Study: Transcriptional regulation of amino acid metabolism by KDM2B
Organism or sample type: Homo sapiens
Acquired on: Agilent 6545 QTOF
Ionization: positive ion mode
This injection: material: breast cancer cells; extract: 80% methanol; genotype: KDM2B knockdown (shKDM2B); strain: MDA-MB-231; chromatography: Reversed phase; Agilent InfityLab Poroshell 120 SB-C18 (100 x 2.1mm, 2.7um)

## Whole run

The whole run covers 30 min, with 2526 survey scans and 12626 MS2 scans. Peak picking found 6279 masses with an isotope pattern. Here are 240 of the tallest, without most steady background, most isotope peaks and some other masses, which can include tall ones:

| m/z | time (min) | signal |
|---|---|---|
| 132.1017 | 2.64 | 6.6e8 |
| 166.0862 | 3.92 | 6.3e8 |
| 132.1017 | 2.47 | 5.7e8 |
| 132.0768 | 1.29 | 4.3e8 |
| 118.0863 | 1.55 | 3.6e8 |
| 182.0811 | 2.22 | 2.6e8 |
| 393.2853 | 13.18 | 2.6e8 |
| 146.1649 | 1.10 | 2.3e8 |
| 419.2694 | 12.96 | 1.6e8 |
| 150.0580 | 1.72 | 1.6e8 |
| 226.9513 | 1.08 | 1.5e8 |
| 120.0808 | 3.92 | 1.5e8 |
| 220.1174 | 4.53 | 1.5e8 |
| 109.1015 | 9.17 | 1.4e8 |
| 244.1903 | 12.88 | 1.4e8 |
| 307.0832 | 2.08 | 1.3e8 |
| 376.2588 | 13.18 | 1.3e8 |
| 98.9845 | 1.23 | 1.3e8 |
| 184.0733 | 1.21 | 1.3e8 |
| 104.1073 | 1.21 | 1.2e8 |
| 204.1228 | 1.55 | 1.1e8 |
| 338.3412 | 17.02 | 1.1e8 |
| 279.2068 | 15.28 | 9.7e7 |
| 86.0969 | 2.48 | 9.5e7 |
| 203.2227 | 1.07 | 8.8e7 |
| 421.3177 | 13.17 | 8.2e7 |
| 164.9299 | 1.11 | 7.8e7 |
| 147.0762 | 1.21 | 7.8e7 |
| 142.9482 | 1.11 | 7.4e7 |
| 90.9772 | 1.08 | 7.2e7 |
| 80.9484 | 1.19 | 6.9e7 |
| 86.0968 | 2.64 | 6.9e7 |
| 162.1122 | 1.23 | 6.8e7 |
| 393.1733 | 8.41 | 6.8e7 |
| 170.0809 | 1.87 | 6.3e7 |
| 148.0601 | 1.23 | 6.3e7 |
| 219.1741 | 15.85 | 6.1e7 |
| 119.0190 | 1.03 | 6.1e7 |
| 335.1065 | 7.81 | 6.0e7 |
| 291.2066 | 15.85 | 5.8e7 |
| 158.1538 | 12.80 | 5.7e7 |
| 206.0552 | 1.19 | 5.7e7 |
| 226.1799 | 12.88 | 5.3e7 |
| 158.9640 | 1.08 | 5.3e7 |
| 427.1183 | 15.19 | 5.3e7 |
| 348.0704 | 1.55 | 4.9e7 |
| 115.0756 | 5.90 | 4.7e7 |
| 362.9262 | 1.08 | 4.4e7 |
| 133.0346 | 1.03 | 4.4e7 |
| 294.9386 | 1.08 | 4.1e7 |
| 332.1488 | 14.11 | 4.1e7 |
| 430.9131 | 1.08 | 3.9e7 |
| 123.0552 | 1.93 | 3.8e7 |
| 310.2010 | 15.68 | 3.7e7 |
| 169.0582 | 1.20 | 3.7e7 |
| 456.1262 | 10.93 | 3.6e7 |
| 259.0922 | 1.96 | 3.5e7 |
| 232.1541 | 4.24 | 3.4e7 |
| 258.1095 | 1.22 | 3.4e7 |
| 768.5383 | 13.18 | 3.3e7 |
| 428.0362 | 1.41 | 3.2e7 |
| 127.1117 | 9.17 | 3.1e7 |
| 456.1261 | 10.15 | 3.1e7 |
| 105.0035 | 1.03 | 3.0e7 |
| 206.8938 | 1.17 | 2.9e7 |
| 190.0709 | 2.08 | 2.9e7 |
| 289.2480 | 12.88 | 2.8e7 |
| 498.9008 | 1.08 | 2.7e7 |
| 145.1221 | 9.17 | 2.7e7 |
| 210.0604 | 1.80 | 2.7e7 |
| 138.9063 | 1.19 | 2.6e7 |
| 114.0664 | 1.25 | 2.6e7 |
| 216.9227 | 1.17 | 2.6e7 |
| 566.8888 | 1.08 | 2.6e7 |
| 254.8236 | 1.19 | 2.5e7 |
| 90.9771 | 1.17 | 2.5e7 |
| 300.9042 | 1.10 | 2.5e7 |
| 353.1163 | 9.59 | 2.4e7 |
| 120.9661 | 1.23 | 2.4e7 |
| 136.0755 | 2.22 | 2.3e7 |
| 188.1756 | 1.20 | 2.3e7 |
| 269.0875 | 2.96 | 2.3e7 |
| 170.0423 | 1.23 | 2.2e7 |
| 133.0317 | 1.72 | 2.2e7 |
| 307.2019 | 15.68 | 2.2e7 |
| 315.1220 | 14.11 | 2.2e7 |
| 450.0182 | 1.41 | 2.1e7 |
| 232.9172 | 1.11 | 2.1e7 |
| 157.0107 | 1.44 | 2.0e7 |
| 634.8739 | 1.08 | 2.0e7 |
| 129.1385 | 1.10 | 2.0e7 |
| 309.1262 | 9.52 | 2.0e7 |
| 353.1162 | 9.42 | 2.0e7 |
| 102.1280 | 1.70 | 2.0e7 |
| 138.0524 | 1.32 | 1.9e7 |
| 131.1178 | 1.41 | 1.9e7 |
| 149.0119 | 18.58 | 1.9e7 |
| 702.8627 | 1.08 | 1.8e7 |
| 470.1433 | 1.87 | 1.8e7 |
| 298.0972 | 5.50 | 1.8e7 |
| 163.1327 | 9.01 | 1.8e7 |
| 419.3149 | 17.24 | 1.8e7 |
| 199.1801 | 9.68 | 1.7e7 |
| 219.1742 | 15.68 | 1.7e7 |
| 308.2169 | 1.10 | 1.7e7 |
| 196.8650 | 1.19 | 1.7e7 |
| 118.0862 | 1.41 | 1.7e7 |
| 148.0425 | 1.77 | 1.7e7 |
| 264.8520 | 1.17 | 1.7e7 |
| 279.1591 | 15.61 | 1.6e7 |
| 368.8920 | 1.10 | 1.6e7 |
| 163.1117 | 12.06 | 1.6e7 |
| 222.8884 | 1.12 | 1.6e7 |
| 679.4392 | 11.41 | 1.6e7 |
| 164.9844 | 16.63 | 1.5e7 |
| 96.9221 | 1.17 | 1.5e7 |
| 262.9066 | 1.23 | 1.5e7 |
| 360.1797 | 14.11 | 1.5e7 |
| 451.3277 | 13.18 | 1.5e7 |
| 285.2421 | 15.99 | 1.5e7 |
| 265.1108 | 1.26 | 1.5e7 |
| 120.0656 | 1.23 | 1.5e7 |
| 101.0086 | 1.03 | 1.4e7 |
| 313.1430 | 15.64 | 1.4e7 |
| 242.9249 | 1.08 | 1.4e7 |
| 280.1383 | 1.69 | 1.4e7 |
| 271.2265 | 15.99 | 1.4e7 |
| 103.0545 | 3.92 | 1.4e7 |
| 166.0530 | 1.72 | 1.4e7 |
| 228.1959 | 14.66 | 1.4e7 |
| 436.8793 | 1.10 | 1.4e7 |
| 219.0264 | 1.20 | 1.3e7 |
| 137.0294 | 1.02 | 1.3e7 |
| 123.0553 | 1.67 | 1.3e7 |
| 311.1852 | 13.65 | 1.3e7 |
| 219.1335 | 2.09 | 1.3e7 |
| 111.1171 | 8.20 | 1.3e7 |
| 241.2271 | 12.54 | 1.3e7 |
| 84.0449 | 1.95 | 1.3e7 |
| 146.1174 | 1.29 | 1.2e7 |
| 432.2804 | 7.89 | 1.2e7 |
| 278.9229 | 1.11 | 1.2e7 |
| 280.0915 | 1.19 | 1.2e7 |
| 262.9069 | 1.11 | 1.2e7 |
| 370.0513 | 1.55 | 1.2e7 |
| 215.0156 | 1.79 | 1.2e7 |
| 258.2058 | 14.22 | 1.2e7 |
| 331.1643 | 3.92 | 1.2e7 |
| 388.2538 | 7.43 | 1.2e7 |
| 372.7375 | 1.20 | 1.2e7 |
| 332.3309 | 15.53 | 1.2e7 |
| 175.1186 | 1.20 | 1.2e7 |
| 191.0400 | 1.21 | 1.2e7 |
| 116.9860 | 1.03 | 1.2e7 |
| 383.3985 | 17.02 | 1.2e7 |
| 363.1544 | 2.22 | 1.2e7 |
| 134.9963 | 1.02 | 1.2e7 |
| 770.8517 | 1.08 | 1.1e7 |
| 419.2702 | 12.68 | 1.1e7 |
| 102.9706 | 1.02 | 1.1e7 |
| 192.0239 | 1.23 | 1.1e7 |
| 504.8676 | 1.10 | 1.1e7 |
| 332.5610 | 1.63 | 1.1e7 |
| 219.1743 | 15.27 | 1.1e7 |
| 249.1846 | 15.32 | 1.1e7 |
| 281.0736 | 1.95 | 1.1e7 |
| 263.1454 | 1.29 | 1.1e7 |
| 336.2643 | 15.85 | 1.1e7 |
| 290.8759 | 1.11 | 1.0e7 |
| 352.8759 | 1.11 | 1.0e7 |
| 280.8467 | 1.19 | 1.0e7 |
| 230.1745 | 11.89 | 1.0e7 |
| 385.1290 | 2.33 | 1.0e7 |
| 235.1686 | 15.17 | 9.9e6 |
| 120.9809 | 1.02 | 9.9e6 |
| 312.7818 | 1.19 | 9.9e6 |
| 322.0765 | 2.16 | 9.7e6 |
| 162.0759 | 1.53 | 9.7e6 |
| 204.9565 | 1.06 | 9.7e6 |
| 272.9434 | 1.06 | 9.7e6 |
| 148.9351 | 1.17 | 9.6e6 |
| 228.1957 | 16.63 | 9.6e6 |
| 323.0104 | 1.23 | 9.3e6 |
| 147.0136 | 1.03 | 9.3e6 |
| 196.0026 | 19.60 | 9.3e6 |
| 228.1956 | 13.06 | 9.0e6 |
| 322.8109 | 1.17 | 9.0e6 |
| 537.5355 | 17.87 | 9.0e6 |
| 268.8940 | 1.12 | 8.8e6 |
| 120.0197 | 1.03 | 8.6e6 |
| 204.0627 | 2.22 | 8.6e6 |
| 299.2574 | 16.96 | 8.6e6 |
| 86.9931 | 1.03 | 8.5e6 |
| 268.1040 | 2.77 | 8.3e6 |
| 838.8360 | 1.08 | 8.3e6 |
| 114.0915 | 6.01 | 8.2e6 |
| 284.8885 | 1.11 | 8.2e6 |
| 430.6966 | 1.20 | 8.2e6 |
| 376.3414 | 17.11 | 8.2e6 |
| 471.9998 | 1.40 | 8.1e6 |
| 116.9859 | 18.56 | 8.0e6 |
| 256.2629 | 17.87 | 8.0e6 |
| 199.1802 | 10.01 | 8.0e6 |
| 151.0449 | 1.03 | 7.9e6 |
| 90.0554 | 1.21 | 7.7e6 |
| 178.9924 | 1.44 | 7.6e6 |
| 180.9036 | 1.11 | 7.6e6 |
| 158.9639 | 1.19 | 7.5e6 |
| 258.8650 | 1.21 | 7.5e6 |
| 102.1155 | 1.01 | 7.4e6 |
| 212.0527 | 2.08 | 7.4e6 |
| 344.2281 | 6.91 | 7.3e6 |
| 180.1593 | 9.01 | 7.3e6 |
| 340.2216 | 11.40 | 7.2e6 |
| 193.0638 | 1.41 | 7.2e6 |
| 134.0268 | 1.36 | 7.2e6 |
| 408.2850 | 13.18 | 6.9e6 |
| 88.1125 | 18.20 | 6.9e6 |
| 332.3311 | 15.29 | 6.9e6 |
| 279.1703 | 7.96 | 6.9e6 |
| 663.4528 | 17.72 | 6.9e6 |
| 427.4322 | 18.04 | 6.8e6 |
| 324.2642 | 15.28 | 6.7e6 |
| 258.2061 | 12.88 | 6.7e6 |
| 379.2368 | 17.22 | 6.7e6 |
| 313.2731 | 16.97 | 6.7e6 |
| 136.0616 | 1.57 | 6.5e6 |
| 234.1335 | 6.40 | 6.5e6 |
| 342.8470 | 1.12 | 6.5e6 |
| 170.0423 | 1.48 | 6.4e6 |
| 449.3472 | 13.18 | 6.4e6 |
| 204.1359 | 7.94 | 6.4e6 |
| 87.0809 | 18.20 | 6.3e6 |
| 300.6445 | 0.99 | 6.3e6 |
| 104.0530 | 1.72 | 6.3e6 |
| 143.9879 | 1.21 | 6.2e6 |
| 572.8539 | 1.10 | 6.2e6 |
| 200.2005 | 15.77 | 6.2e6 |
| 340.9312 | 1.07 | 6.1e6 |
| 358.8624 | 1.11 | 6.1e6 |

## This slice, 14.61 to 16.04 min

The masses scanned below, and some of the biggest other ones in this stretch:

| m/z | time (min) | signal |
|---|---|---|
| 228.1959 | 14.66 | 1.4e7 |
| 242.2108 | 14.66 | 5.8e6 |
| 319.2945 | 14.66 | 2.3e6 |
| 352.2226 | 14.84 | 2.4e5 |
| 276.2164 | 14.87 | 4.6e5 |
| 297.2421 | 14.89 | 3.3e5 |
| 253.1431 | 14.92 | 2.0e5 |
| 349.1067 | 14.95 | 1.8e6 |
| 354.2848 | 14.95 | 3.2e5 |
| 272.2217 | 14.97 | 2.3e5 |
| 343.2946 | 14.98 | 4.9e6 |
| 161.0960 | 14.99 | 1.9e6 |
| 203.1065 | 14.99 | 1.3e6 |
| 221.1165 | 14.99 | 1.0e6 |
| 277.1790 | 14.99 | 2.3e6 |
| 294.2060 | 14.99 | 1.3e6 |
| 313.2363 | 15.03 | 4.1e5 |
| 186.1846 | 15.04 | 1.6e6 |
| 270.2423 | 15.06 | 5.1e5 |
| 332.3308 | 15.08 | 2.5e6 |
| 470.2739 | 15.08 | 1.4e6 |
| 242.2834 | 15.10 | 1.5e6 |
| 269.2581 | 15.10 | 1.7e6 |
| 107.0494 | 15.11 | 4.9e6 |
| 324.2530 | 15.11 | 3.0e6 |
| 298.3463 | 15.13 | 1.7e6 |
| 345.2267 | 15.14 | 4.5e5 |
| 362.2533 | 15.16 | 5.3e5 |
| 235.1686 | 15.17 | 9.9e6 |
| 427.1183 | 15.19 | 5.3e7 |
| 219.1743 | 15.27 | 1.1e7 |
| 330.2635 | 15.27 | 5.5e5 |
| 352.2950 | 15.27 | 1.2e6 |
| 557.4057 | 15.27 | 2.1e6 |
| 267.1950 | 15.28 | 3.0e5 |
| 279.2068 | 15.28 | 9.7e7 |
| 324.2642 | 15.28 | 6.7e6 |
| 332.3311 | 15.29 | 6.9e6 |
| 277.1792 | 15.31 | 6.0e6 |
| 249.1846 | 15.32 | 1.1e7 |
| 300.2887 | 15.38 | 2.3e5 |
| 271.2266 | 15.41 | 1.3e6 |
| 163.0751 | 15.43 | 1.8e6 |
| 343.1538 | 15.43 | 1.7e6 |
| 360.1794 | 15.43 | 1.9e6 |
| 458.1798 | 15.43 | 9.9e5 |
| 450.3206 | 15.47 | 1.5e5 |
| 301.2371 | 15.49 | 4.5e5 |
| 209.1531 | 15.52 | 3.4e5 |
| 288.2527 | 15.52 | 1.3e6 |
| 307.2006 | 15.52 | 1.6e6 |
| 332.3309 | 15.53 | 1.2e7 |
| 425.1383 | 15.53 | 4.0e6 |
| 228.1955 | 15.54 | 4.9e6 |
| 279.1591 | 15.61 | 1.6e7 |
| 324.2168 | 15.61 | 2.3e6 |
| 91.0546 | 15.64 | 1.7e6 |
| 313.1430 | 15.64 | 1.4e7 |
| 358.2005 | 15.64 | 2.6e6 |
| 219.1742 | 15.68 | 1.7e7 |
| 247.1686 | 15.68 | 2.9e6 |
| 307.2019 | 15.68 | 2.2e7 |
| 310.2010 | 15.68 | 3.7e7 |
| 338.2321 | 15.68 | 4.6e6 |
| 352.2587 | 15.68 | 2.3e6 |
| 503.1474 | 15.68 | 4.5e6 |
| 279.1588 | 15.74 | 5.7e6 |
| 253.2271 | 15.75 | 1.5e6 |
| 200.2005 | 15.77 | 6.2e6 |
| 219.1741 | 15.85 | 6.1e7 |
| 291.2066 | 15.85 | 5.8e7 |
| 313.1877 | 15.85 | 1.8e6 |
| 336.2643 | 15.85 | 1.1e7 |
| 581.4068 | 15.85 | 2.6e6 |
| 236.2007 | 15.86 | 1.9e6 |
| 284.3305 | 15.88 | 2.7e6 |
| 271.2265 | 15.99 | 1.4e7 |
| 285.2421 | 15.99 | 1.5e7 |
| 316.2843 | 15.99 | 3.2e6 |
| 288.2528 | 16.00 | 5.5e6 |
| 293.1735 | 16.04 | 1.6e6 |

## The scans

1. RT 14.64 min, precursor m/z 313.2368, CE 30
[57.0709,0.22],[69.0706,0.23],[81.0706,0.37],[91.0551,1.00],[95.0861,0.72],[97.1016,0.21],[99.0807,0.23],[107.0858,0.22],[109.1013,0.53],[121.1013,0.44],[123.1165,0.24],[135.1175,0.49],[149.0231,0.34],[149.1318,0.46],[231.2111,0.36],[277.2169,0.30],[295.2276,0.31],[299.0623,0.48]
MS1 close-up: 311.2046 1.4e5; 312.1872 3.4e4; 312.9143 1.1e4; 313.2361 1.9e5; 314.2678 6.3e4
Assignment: Precursor loses H2O to 295.2276, 2 H2O to 277.2169. Fragments with one fitting formula: 135.1175 C10H15+, 121.1013 C9H13+, 109.1013 C8H13+, 107.0858 C8H11+, 99.0807 C6H11O+, 97.1016 C7H13+, 95.0861 C7H11+, 91.0551 C7H7+, 81.0706 C6H9+, 69.0706 C5H9+.

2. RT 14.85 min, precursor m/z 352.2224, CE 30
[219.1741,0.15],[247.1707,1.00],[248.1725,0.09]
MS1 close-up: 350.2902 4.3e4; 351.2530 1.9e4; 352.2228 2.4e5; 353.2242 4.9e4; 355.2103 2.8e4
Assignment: Ion C18H30N3O4+; neutral C18H29N3O4, RDBE 6; structure open.
Peaks: 247.1707 = C16H23O2+ (loss of C2H7N3O2); 219.1741 = C13H21N3+•

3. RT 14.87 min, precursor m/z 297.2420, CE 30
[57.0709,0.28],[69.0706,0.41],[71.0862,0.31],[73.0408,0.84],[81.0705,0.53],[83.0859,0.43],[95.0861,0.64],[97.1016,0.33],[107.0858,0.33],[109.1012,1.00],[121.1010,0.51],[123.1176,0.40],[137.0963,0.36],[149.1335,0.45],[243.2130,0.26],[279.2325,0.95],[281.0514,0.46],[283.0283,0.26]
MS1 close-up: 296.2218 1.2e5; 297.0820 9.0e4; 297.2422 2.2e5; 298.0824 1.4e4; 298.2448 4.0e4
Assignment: The ion is C18H33O3+. (p = 1.00).
Peaks: 279.2325 = C18H31O2+ (loss of H2O); 149.1335 = C11H17+ (loss of C7H16O3); 137.0963 = C9H13O+ (loss of C9H20O2); 123.1176 = C9H15+ (loss of C9H18O3); 121.1010 = C9H13+ (loss of C9H20O3); 109.1012 = C8H13+ (loss of C10H20O3); 107.0858 = C8H11+ (loss of C10H22O3); 97.1016 = C7H13+; 95.0861 = C7H11+; 83.0859 = C6H11+; 81.0705 = C6H9+; 71.0862 = C5H11+; 69.0706 = C5H9+; 57.0709 = C4H9+

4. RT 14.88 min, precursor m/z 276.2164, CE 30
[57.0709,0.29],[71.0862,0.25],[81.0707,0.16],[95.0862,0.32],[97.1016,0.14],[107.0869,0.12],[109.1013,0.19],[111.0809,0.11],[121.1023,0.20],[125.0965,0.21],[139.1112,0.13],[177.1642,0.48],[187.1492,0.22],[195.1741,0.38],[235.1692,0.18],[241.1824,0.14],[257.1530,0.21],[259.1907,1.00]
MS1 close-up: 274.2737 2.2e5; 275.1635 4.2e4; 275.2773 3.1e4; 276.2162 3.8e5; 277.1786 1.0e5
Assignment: Ion C14H30NO4+, likely [M+NH4]+ of C14H26O4; structure open. (p = 0.98).
Peaks: 259.1907 = C14H27O4+ (loss of NH3); 187.1492 = C14H19+; 177.1642 = C13H21+; 125.0965 = C8H13O+; 121.1023 = C9H13+; 111.0809 = C7H11O+; 109.1013 = C8H13+; 107.0869 = C8H11+; 97.1016 = C7H13+ (loss of C7H17NO4); 95.0862 = C7H11+; 81.0707 = C6H9+; 71.0862 = C5H11+; 57.0709 = C4H9+
Candidates for C14H26O4 [M+NH4]+, with the chance of each: Tetradecanedioic acid, O=C(O)CCCCCCCCCCCCC(=O)O: 28%; none of these: 72%

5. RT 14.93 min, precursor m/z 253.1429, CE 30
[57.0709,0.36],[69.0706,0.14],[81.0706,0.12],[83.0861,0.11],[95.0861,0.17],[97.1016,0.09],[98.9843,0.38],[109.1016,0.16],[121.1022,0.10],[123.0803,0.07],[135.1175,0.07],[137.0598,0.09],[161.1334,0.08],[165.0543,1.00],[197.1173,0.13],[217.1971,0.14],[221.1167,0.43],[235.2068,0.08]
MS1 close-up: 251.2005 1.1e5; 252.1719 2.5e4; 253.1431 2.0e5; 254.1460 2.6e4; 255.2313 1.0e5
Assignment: Ion C14H21O4+, likely [M+H]+ of C14H20O4; structure open. (p = 0.94).
Peaks: 197.1173 = C11H17O3+ (loss of C3H4O); 165.0543 = C9H9O3+ (loss of C5H12O); 161.1334 = C12H17+ (loss of C2H4O4); 137.0598 = C8H9O2+ (loss of C6H12O2); 135.1175 = C10H15+ (loss of C4H6O4); 123.0803 = C8H11O+ (loss of C6H10O3); 121.1022 = C9H13+ (loss of C5H8O4); 109.1016 = C8H13+ (loss of C6H8O4); 97.1016 = C7H13+ (loss of C7H8O4); 95.0861 = C7H11+ (loss of C7H10O4); 83.0861 = C6H11+ (loss of C8H10O4); 81.0706 = C6H9+ (loss of C8H12O4); 69.0706 = C5H9+ (loss of C9H12O4); 57.0709 = C4H9+ (loss of C10H12O4)

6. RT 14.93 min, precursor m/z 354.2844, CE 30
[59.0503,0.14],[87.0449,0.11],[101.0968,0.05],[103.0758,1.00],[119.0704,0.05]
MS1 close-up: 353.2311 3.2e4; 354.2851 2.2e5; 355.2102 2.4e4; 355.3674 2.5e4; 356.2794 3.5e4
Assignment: Ion C17H40NO6+, likely [M+NH4]+ of C17H36O6; structure open. (p = 0.93). Class: Organooxygen compounds.
Peaks: 119.0704 = C5H11O3+; 103.0758 = C5H11O2+; 101.0968 = C6H13O+; 87.0449 = C4H7O2+; 59.0503 = C3H7O+
Candidates for C17H36O6 [M+NH4]+, with the chance of each: CCCCOCCOCCOCOCCOCCOCCCC: 42%; none of these: 58%

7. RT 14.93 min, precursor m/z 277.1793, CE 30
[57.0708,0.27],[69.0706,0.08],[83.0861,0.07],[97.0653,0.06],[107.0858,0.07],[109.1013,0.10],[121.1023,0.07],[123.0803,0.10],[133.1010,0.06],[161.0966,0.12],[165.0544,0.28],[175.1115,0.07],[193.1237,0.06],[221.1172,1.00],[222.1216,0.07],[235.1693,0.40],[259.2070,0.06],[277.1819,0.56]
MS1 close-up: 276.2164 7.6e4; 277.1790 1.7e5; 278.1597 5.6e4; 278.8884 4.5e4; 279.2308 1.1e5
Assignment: Ion C17H25O3+, likely [M+H]+ of C17H24O3; structure open. (p = 0.92).
Peaks: 277.1819 = precursor; 235.1693 = C15H23O2+ (loss of C2H2O); 221.1172 = C13H17O3+ (loss of C4H8); 193.1237 = C12H17O2+ (loss of C5H8O); 175.1115 = C12H15O+ (loss of C5H10O2); 165.0544 = C9H9O3+ (loss of C8H16); 161.0966 = C11H13O+ (loss of C6H12O2); 133.1010 = C10H13+ (loss of C7H12O3); 123.0803 = C8H11O+ (loss of C9H14O2); 121.1023 = C9H13+ (loss of C8H12O3); 109.1013 = C8H13+ (loss of C9H12O3); 107.0858 = C8H11+ (loss of C9H14O3); 97.0653 = C6H9O+ (loss of C11H16O2); 83.0861 = C6H11+ (loss of C11H14O3); 69.0706 = C5H9+; 57.0708 = C4H9+

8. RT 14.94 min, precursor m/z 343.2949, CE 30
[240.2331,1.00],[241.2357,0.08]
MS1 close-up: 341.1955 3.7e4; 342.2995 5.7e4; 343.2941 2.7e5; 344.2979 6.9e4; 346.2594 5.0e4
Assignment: The ion is C19H39N2O3+. (p = 1.00). Class: Carboxylic acids and derivatives.
Peaks: 240.2331 = C15H30NO+ (loss of C4H9NO2)

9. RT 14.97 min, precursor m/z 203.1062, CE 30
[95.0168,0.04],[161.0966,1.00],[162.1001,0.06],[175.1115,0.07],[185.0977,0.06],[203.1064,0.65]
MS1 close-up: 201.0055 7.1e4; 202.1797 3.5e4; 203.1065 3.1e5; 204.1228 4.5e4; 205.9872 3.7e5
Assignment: The ion is C13H15O2+. (p = 0.98).
Peaks: 203.1064 = precursor; 185.0977 = C13H13O+ (loss of H2O); 175.1115 = C12H15O+ (loss of CO); 161.0966 = C11H13O+ (loss of C2H2O)

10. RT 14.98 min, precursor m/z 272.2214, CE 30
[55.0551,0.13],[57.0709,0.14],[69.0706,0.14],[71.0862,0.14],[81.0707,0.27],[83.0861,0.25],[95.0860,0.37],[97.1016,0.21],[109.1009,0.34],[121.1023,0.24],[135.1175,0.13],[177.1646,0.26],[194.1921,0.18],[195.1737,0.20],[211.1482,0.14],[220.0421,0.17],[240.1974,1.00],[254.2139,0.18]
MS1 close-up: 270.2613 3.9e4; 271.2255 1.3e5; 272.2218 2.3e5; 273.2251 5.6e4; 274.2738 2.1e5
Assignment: The ion is C15H30NO3+. (p = 0.99).
Peaks: 240.1974 = C14H26NO2+ (loss of CH4O); 177.1646 = C13H21+; 135.1175 = C10H15+; 121.1023 = C9H13+; 109.1009 = C8H13+ (loss of C7H17NO3); 97.1016 = C7H13+ (loss of C8H17NO3); 95.0860 = C7H11+ (loss of C8H19NO3); 83.0861 = C6H11+ (loss of C9H19NO3); 81.0707 = C6H9+ (loss of C9H21NO3); 71.0862 = C5H11+; 69.0706 = C5H9+; 57.0709 = C4H9+; 55.0551 = C4H7+

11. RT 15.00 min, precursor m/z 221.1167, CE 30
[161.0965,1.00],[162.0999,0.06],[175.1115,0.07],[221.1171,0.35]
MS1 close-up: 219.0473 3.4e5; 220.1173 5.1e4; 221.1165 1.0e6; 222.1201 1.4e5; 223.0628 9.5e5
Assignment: Appears at about the same time as scan 7, which has this ion among its fragments, so it may be a piece formed before the scan. Without that clue: The ion is C13H17O3+. (p = 1.00).
Peaks: 221.1171 = precursor; 175.1115 = C12H15O+ (loss of CH2O2); 161.0965 = C11H13O+ (loss of C2H4O2)

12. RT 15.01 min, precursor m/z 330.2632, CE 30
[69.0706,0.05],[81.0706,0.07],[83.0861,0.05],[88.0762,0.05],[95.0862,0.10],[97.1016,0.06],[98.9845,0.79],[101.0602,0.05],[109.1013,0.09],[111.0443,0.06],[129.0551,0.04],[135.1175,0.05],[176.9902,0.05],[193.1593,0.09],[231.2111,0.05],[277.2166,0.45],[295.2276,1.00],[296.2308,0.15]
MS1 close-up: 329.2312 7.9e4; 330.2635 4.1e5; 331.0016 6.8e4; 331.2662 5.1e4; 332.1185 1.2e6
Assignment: Ion C18H36NO4+, likely [M+NH4]+ of C18H32O4; structure open. (p = 0.92).
Peaks: 295.2276 = C18H31O3+ (loss of H2O + NH3); 277.2166 = C18H29O2+ (loss of 2 H2O + NH3); 231.2111 = C17H27+; 135.1175 = C10H15+; 129.0551 = C6H9O3+; 111.0443 = C6H7O2+; 109.1013 = C8H13+; 101.0602 = C5H9O2+; 97.1016 = C7H13+; 95.0862 = C7H11+; 83.0861 = C6H11+; 81.0706 = C6H9+; 69.0706 = C5H9+

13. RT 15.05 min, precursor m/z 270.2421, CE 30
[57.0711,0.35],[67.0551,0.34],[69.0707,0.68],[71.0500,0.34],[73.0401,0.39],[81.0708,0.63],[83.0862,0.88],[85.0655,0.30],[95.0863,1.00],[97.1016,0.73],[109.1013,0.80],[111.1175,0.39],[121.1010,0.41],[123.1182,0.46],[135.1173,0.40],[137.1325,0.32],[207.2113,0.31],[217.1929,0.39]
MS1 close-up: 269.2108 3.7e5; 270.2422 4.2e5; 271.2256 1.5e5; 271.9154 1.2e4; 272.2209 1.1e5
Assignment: The ion is C16H32NO2+. (p = 0.99).
Peaks: 207.2113 = C15H27+ (loss of CH5NO2); 137.1325 = C10H17+ (loss of C6H15NO2); 135.1173 = C10H15+; 123.1182 = C9H15+ (loss of C7H17NO2); 121.1010 = C9H13+; 111.1175 = C8H15+ (loss of C8H17NO2); 109.1013 = C8H13+ (loss of C8H19NO2); 97.1016 = C7H13+ (loss of C9H19NO2); 95.0863 = C7H11+ (loss of C9H21NO2); 85.0655 = C5H9O+ (loss of C11H23NO); 83.0862 = C6H11+ (loss of C10H21NO2); 81.0708 = C6H9+ (loss of C10H23NO2); 71.0500 = C4H7O+ (loss of C12H25NO); 69.0707 = C5H9+; 67.0551 = C5H7+; 57.0711 = C4H9+

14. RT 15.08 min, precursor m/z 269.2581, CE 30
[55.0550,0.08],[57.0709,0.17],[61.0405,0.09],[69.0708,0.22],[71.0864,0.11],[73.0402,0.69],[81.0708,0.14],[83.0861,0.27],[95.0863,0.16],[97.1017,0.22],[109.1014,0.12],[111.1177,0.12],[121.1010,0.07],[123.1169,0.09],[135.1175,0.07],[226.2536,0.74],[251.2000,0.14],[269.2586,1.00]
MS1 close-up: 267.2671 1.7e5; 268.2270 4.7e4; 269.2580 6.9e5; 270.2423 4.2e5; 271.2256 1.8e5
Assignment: Ion C16H33N2O+, likely [M+H]+ of C16H32N2O; structure open. (p = 0.73).
Peaks: 269.2586 = precursor; 226.2536 = C15H32N+ (loss of HNCO); 135.1175 = C10H15+; 123.1169 = C9H15+ (loss of C7H18N2O); 121.1010 = C9H13+; 111.1177 = C8H15+ (loss of C8H18N2O); 109.1014 = C8H13+ (loss of C8H20N2O); 97.1017 = C7H13+ (loss of C9H20N2O); 95.0863 = C7H11+ (loss of C9H22N2O); 83.0861 = C6H11+ (loss of C10H22N2O); 81.0708 = C6H9+ (loss of C10H24N2O); 73.0402 = C2H5N2O+ (loss of C14H28); 71.0864 = C5H11+ (loss of C11H22N2O); 69.0708 = C5H9+; 57.0709 = C4H9+; 55.0550 = C4H7+

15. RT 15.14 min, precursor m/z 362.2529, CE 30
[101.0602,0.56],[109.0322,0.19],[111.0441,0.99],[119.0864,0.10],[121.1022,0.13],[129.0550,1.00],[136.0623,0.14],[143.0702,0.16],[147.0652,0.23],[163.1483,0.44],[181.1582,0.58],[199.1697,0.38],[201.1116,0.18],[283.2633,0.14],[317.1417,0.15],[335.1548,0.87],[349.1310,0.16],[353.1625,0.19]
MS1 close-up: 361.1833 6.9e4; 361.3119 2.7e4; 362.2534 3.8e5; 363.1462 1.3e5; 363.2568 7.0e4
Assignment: Ion C18H36NO6+, likely [M+NH4]+ of C18H32O6; structure open. (p = 0.94). Class: Fatty Acyls.
Peaks: 199.1697 = C12H23O2+ (loss of C6H13NO4); 163.1483 = C12H19+; 147.0652 = C6H11O4+; 143.0702 = C7H11O3+; 129.0550 = C6H9O3+; 121.1022 = C9H13+; 119.0864 = C9H11+; 111.0441 = C6H7O2+; 101.0602 = C5H9O2+
Candidates for C18H32O6 [M+NH4]+, with the chance of each: O=C(O)CCCCCCCCCCCOC(=O)CCCCC(=O)O (in silico): 9%; CCCCCCCCCCC(OC(=O)CCCCC(=O)O)C(=O)O (in silico): 3%; none of these: 88%

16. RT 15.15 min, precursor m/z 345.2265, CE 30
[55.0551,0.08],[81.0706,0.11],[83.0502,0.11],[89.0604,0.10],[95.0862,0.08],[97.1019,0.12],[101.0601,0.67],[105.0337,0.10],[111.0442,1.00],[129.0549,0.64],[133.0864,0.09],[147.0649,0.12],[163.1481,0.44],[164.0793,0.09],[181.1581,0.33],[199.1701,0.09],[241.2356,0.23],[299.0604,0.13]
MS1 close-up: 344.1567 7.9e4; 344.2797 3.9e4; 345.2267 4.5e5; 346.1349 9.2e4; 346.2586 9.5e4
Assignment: Elutes with scan 15, and together they fit one molecule, C18H32O6, as [M+NH4]+ there and [M+H]+ here. The ion is then C18H33O6+.
Peaks: 199.1701 = C12H23O2+ (loss of C6H10O4); 163.1481 = C12H19+ (loss of C6H14O6); 147.0649 = C6H11O4+ (loss of C12H22O2); 133.0864 = C6H13O3+; 129.0549 = C6H9O3+; 111.0442 = C6H7O2+; 105.0337 = C7H5O+; 101.0601 = C5H9O2+; 97.1019 = C7H13+; 95.0862 = C7H11+; 89.0604 = C4H9O2+; 83.0502 = C5H7O+; 81.0706 = C6H9+; 55.0551 = C4H7+
Candidates for C18H32O6 [M+H]+, with the chance of each: O=C(O)CCCCCCCCCCCOC(=O)CCCCC(=O)O (in silico): 12%; none of these: 88%

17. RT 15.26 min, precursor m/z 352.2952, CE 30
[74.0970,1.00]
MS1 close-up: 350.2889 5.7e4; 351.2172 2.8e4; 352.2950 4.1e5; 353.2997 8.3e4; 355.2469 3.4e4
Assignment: Best formula C20H37N3O2 as [M+H]+; not identified further.
Peaks: 74.0970 = C4H12N+

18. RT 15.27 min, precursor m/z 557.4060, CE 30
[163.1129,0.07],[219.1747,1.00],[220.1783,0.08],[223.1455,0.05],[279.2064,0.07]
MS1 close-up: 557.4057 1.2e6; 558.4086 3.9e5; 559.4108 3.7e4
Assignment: The ion is C32H53N4O4+. (p = 0.97). Class: Benzene and substituted derivatives.
Peaks: 223.1455 = C12H19N2O2+; 219.1747 = C15H23O+; 163.1129 = C11H15O+
Candidates for C16H26N2O2 [2M+H]+, with the chance of each: (3,5-ditert-butyl-4-hydroxyphenyl)methylurea, CC(C)(C)c1cc(CNC(N)=O)cc(C(C)(C)C)c1O: 29%; CN(Cc1cc(C(C)(C)C)c(O)c(C(C)(C)C)c1)N=O (in silico): 10%; none of these: 61%

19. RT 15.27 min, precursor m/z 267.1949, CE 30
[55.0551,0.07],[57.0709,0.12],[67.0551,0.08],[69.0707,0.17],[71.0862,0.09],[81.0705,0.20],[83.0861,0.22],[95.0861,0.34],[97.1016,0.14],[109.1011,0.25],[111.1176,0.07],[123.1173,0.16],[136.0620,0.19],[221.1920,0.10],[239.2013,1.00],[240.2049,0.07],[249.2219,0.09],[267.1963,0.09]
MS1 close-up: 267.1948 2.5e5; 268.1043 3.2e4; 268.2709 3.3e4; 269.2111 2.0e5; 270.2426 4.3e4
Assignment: The ion is C16H27O3+. (p = 1.00).
Peaks: 267.1963 = precursor; 239.2013 = C15H27O2+ (loss of CO); 123.1173 = C9H15+ (loss of C7H12O3); 111.1176 = C8H15+ (loss of C8H12O3); 109.1011 = C8H13+ (loss of C8H14O3); 97.1016 = C7H13+ (loss of C9H14O3); 95.0861 = C7H11+ (loss of C9H16O3); 83.0861 = C6H11+ (loss of C10H16O3); 81.0705 = C6H9+ (loss of C10H18O3); 71.0862 = C5H11+ (loss of C11H16O3); 69.0707 = C5H9+ (loss of C11H18O3); 67.0551 = C5H7+; 57.0709 = C4H9+; 55.0551 = C4H7+

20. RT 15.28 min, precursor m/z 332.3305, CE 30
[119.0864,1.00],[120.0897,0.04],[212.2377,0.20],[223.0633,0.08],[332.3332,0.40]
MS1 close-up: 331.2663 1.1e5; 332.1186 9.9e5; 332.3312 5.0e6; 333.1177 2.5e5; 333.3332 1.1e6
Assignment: The ion is C23H42N+. (p = 1.00). Class: Benzene and substituted derivatives.
Peaks: 332.3332 = precursor; 212.2377 = C14H30N+ (loss of C9H12); 119.0864 = C9H11+

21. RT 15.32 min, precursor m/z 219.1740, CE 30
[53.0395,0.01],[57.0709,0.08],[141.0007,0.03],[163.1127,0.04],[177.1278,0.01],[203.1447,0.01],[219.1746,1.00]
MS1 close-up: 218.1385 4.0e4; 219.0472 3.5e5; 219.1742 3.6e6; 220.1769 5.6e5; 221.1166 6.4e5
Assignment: Ion C15H23O+, likely [M+H]+ of C15H22O; structure open. (p = 0.96).
Peaks: 219.1746 = precursor; 203.1447 = C14H19O+ (loss of CH4); 177.1278 = C12H17O+ (loss of C3H6); 163.1127 = C11H15O+ (loss of C4H8); 57.0709 = C4H9+ (loss of C11H14O); 53.0395 = C4H5+ (loss of C11H18O)
Candidates for C15H22O [M+H]+, with the chance of each: 3,5-Di-tert-butylbenzaldehyde, CC(C)(C)c1cc(C=O)cc(C(C)(C)C)c1: 13%; none of these: 87%

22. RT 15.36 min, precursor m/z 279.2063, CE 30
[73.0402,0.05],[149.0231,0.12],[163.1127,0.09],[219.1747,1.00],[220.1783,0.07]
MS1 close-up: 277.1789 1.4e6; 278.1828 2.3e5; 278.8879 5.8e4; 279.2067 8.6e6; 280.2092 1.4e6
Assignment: Ion C16H27N2O2+, likely [M+H]+ of C16H26N2O2; structure open. (p = 0.97). Class: Benzene and substituted derivatives.
Peaks: 219.1747 = C15H23O+ (loss of CH4N2O); 163.1127 = C11H15O+ (loss of C5H12N2O); 73.0402 = C2H5N2O+

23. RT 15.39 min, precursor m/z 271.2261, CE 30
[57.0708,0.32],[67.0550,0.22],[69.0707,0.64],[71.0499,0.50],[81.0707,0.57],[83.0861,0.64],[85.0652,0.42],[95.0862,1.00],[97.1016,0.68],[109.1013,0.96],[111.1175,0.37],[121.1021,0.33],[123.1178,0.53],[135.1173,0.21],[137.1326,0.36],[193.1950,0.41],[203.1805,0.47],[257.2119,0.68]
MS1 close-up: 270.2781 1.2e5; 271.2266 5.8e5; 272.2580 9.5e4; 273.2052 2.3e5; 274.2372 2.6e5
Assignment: The ion is C16H31O3+. (p = 1.00). Class: Fatty Acyls.
Peaks: 257.2119 = C15H29O3+ (loss of CH2); 203.1805 = C15H23+; 193.1950 = C14H25+ (loss of C2H6O3); 137.1326 = C10H17+ (loss of C6H14O3); 135.1173 = C10H15+; 123.1178 = C9H15+ (loss of C7H16O3); 121.1021 = C9H13+; 111.1175 = C8H15+ (loss of C8H16O3); 109.1013 = C8H13+ (loss of C8H18O3); 97.1016 = C7H13+ (loss of C9H18O3); 95.0862 = C7H11+ (loss of C9H20O3); 85.0652 = C5H9O+ (loss of C11H22O2); 83.0861 = C6H11+ (loss of C10H20O3); 81.0707 = C6H9+ (loss of C10H22O3); 71.0499 = C4H7O+; 69.0707 = C5H9+; 67.0550 = C5H7+; 57.0708 = C4H9+

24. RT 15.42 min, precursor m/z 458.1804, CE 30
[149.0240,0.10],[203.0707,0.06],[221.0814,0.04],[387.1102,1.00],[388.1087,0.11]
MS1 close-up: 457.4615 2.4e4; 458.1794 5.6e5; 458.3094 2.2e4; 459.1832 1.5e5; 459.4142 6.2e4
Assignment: Tentative composition C24H28NO8+. (p = 0.83).
Peaks: 387.1102 = C20H19O8+ (loss of C4H9N); 221.0814 = C12H13O4+; 203.0707 = C12H11O3+; 149.0240 = C8H5O3+

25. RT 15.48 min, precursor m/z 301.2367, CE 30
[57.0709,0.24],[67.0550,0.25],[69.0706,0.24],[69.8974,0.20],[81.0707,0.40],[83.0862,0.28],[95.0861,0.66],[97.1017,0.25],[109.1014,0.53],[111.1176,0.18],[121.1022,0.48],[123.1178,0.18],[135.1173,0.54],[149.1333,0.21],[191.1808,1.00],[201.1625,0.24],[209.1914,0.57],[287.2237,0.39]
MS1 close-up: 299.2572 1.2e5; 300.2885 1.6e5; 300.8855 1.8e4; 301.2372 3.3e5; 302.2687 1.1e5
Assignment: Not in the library, but it fragments like MG 18:1 offset by -56.0626 = -C4H8. Likely C17H32O4, observed as [M+H]+. The link is tentative.
Peaks: 209.1914 = C14H25O+ (loss of C3H8O3); 191.1808 = C14H23+; 149.1333 = C11H17+; 135.1173 = C10H15+; 123.1178 = C9H15+ (loss of C8H18O4); 121.1022 = C9H13+; 111.1176 = C8H15+ (loss of C9H18O4); 109.1014 = C8H13+ (loss of C9H20O4); 97.1017 = C7H13+; 95.0861 = C7H11+; 83.0862 = C6H11+; 81.0707 = C6H9+; 69.0706 = C5H9+; 67.0550 = C5H7+; 57.0709 = C4H9+

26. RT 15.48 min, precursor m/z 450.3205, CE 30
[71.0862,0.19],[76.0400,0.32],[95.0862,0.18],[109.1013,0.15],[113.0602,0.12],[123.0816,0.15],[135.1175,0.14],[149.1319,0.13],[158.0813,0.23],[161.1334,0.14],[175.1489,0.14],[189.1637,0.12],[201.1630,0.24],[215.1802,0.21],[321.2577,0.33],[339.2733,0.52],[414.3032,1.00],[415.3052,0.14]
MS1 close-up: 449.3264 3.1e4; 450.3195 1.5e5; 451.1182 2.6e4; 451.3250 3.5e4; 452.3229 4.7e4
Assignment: [M+H]+ of C26H43NO5: Glycoursodeoxycholic acid, CC(CCC(=O)NCC(=O)O)C1CCC2C3C(O)CC4CC(O)CCC4(C)C3CCC12C, or an isomer much like it. (p = 0.94). Class: Steroids and steroid derivatives.
Peaks: 414.3032 = C26H40NO3+ (loss of 2 H2O); 215.1802 = C16H23+; 189.1637 = C14H21+; 175.1489 = C13H19+; 161.1334 = C12H17+; 158.0813 = C7H12NO3+; 135.1175 = C10H15+; 123.0816 = C8H11O+; 113.0602 = C6H9O2+; 109.1013 = C8H13+; 95.0862 = C7H11+; 76.0400 = C2H6NO2+; 71.0862 = C5H11+

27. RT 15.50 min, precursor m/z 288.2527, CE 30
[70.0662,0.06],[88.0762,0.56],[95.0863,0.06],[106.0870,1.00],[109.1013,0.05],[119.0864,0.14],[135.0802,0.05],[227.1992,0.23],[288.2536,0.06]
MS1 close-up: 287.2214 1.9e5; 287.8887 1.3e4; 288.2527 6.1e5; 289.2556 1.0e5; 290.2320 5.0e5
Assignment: C16H33NO3, seen as [M+H]+. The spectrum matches Lauryl diethanolamide, CCCCCCCCCCCC(=O)N(CCO)CCO (MSI level 2). Chain, branch and double-bond positions are not determined. Compound class: Lipids and lipid-like molecules > Fatty Acyls.
Peaks: 288.2536 = precursor; 109.1013 = C8H13+; 106.0870 = C4H12NO2+ (loss of C12H22O); 95.0863 = C7H11+; 88.0762 = C4H10NO+; 70.0662 = C4H8N+

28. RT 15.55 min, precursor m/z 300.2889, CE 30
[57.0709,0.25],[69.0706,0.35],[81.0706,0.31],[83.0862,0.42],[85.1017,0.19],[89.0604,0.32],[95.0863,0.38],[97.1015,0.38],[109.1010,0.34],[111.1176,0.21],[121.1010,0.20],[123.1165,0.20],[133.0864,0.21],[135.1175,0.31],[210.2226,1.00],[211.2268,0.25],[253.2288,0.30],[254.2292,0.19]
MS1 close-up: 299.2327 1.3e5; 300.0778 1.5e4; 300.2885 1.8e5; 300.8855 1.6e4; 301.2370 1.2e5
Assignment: The ion is C18H38NO2+. (p = 0.99).
Peaks: 210.2226 = C14H28N+ (loss of C4H10O2); 135.1175 = C10H15+; 123.1165 = C9H15+; 121.1010 = C9H13+; 111.1176 = C8H15+ (loss of C10H23NO2); 109.1010 = C8H13+; 97.1015 = C7H13+; 95.0863 = C7H11+; 85.1017 = C6H13+; 83.0862 = C6H11+; 81.0706 = C6H9+; 69.0706 = C5H9+; 57.0709 = C4H9+

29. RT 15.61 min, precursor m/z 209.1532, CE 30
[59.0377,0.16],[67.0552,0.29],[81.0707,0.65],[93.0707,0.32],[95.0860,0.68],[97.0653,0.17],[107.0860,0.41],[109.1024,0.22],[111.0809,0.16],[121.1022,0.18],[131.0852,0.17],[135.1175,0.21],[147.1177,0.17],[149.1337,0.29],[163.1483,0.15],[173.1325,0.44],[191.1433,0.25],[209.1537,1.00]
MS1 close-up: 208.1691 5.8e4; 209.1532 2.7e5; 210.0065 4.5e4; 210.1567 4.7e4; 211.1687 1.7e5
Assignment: The ion is C13H21O2+. (p = 1.00).
Peaks: 209.1537 = precursor; 191.1433 = C13H19O+ (loss of H2O); 173.1325 = C13H17+ (loss of 2 H2O); 163.1483 = C12H19+ (loss of CH2O2); 149.1337 = C11H17+ (loss of C2H4O2); 147.1177 = C11H15+ (loss of C2H6O2); 135.1175 = C10H15+ (loss of C3H6O2); 131.0852 = C10H11+; 121.1022 = C9H13+ (loss of C4H8O2); 111.0809 = C7H11O+ (loss of C6H10O); 109.1024 = C8H13+ (loss of C5H8O2); 107.0860 = C8H11+ (loss of C5H10O2); 97.0653 = C6H9O+ (loss of C7H12O); 95.0860 = C7H11+ (loss of C6H10O2); 93.0707 = C7H9+ (loss of C6H12O2); 81.0707 = C6H9+ (loss of C7H12O2); 67.0552 = C5H7+ (loss of C8H14O2)

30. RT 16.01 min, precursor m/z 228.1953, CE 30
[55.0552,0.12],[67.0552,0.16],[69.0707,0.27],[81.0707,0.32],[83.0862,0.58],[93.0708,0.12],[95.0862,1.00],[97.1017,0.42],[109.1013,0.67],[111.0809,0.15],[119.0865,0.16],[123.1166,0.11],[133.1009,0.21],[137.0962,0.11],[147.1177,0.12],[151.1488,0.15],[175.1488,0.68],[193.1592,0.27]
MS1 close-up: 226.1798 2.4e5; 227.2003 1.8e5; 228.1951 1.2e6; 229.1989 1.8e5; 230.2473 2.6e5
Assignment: The ion is C13H26NO2+. (p = 1.00). Class: Fatty Acyls.
Peaks: 193.1592 = C13H21O+ (loss of H2O + NH3); 175.1488 = C13H19+ (loss of 2 H2O + NH3); 151.1488 = C11H19+ (loss of C2H7NO2); 147.1177 = C11H15+; 133.1009 = C10H13+; 123.1166 = C9H15+ (loss of C4H11NO2); 119.0865 = C9H11+; 111.0809 = C7H11O+ (loss of C6H15NO); 109.1013 = C8H13+ (loss of C5H13NO2); 97.1017 = C7H13+ (loss of C6H13NO2); 95.0862 = C7H11+ (loss of C6H15NO2); 93.0708 = C7H9+; 83.0862 = C6H11+ (loss of C7H15NO2); 81.0707 = C6H9+ (loss of C7H17NO2); 69.0707 = C5H9+ (loss of C8H17NO2); 67.0552 = C5H7+ (loss of C8H19NO2); 55.0552 = C4H7+ (loss of C9H19NO2)

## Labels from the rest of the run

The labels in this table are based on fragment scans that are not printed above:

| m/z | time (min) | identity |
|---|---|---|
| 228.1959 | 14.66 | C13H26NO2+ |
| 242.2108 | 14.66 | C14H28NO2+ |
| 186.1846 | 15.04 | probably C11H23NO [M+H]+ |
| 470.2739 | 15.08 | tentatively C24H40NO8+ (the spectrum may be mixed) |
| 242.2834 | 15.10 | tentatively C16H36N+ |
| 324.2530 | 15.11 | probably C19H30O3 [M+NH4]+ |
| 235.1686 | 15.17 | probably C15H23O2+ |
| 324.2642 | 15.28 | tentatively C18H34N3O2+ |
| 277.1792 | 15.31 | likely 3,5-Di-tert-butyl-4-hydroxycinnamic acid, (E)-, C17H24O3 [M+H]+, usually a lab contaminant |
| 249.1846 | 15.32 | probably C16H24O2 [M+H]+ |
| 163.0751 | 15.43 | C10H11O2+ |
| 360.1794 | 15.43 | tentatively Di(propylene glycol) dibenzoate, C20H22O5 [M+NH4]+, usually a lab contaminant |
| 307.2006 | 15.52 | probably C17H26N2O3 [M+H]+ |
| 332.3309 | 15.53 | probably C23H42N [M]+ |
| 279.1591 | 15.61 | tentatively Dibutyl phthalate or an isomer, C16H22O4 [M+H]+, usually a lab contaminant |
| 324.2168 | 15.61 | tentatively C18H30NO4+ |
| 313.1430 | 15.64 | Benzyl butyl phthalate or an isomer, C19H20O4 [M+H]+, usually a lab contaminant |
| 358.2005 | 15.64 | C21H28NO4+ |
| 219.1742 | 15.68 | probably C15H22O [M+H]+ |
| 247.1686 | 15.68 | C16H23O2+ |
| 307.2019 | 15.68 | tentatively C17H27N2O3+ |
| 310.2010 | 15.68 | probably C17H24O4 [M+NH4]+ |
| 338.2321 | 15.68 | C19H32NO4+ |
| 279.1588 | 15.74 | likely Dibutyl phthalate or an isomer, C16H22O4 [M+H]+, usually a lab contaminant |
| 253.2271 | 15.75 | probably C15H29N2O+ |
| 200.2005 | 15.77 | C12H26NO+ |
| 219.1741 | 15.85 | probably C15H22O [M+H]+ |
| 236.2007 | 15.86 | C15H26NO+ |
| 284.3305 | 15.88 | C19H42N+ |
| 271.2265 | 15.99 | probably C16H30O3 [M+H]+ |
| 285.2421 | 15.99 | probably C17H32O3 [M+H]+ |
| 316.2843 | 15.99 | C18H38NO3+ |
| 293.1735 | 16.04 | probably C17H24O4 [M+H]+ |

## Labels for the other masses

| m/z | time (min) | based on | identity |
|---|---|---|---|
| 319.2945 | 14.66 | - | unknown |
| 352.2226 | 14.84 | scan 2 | C18H30N3O4+ |
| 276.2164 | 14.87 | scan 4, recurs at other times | probably C14H26O4 [M+NH4]+ (perhaps background, or a peak's tail) |
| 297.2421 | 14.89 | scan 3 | C18H33O3+ |
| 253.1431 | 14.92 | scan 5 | probably C14H20O4 [M+H]+ |
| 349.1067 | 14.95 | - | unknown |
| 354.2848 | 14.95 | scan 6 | probably C17H36O6 [M+NH4]+ |
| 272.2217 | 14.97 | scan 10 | C15H30NO3+ |
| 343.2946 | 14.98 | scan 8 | C19H39N2O3+ |
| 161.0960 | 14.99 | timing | probably an in-source fragment of the molecule that gives 277.1790 (C17H24O3) |
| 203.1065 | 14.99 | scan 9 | C13H15O2+ |
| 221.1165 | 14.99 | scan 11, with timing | C13H17O3+, probably an in-source fragment of the molecule that gives 277.1790 (C17H24O3) |
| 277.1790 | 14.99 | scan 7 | probably C17H24O3 [M+H]+ |
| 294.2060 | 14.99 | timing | probably [M+NH4]+ of the molecule that gives 277.1790 (C17H24O3) |
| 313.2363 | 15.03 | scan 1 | unknown |
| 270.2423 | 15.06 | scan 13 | C16H32NO2+ |
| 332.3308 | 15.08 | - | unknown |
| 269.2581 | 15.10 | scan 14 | probably C16H32N2O [M+H]+ |
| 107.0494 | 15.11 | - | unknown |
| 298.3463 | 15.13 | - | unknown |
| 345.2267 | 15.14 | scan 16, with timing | probably [M+H]+ of the molecule that gives 362.2533 (C18H32O6) |
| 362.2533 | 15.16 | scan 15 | probably C18H32O6 [M+NH4]+ |
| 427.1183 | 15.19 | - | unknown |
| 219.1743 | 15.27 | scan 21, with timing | C15H23O+, probably an in-source fragment of the molecule that gives 279.2068 (C16H26N2O2) |
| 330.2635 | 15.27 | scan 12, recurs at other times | probably C18H32O4 [M+NH4]+ (perhaps background, or a peak's tail) |
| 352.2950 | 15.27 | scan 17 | probably C20H37N3O2 [M+H]+ |
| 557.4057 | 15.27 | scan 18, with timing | probably [2M+H]+ of the molecule that gives 279.2068 (C16H26N2O2) |
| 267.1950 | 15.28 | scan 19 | C16H27O3+ |
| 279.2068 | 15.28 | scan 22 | probably C16H26N2O2 [M+H]+ |
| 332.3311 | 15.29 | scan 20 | C23H42N+ |
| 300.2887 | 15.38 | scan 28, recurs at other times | C18H38NO2+ (perhaps background, or a peak's tail) |
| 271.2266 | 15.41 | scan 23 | C16H31O3+ |
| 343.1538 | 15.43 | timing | probably [M+H]+ of the molecule that gives 360.1794 (tentatively Di(propylene glycol) dibenzoate), usually a lab contaminant |
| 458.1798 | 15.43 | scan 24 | tentatively C24H28NO8+ |
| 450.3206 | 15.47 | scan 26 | Glycoursodeoxycholic acid or an isomer, C26H43NO5 [M+H]+ |
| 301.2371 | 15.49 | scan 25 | probably C17H32O4 [M+H]+ |
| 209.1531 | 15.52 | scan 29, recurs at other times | C13H21O2+ (perhaps background, or a peak's tail) |
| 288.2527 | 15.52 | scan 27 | putatively Lauryl diethanolamide or an isomer, C16H33NO3 [M+H]+, usually a lab contaminant |
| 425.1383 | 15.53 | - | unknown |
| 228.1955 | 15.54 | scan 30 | C13H26NO2+ |
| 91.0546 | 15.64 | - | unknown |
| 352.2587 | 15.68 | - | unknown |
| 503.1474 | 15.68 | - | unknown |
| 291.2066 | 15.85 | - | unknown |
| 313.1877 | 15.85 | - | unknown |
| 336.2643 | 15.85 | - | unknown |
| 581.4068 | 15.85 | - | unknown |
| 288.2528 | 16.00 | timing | probably [M+NH4]+ of the molecule that gives 271.2265 (C16H30O3) |

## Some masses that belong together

- At 14.99 min, 4 masses probably come from one molecule, C17H24O3: 277.1790 [M+H]+, 294.2060 [M+NH4]+, 161.0960 fragment and 221.1165 fragment.
- At 15.16 min, 2 masses probably come from one molecule, C18H32O6: 362.2533 [M+NH4]+ and 345.2267 [M+H]+.
- At 15.28 min, 3 masses probably come from one molecule, C16H26N2O2: 279.2068 [M+H]+, 557.4057 [2M+H]+ and 219.1743 fragment.
- At 15.43 min, 2 masses probably come from one molecule, tentatively Di(propylene glycol) dibenzoate (C20H22O5), usually a lab contaminant: 360.1794 [M+NH4]+ and 343.1538 [M+H]+.
- At 15.99 min, 2 masses probably come from one molecule, C16H30O3: 271.2265 [M+H]+ and 288.2528 [M+NH4]+.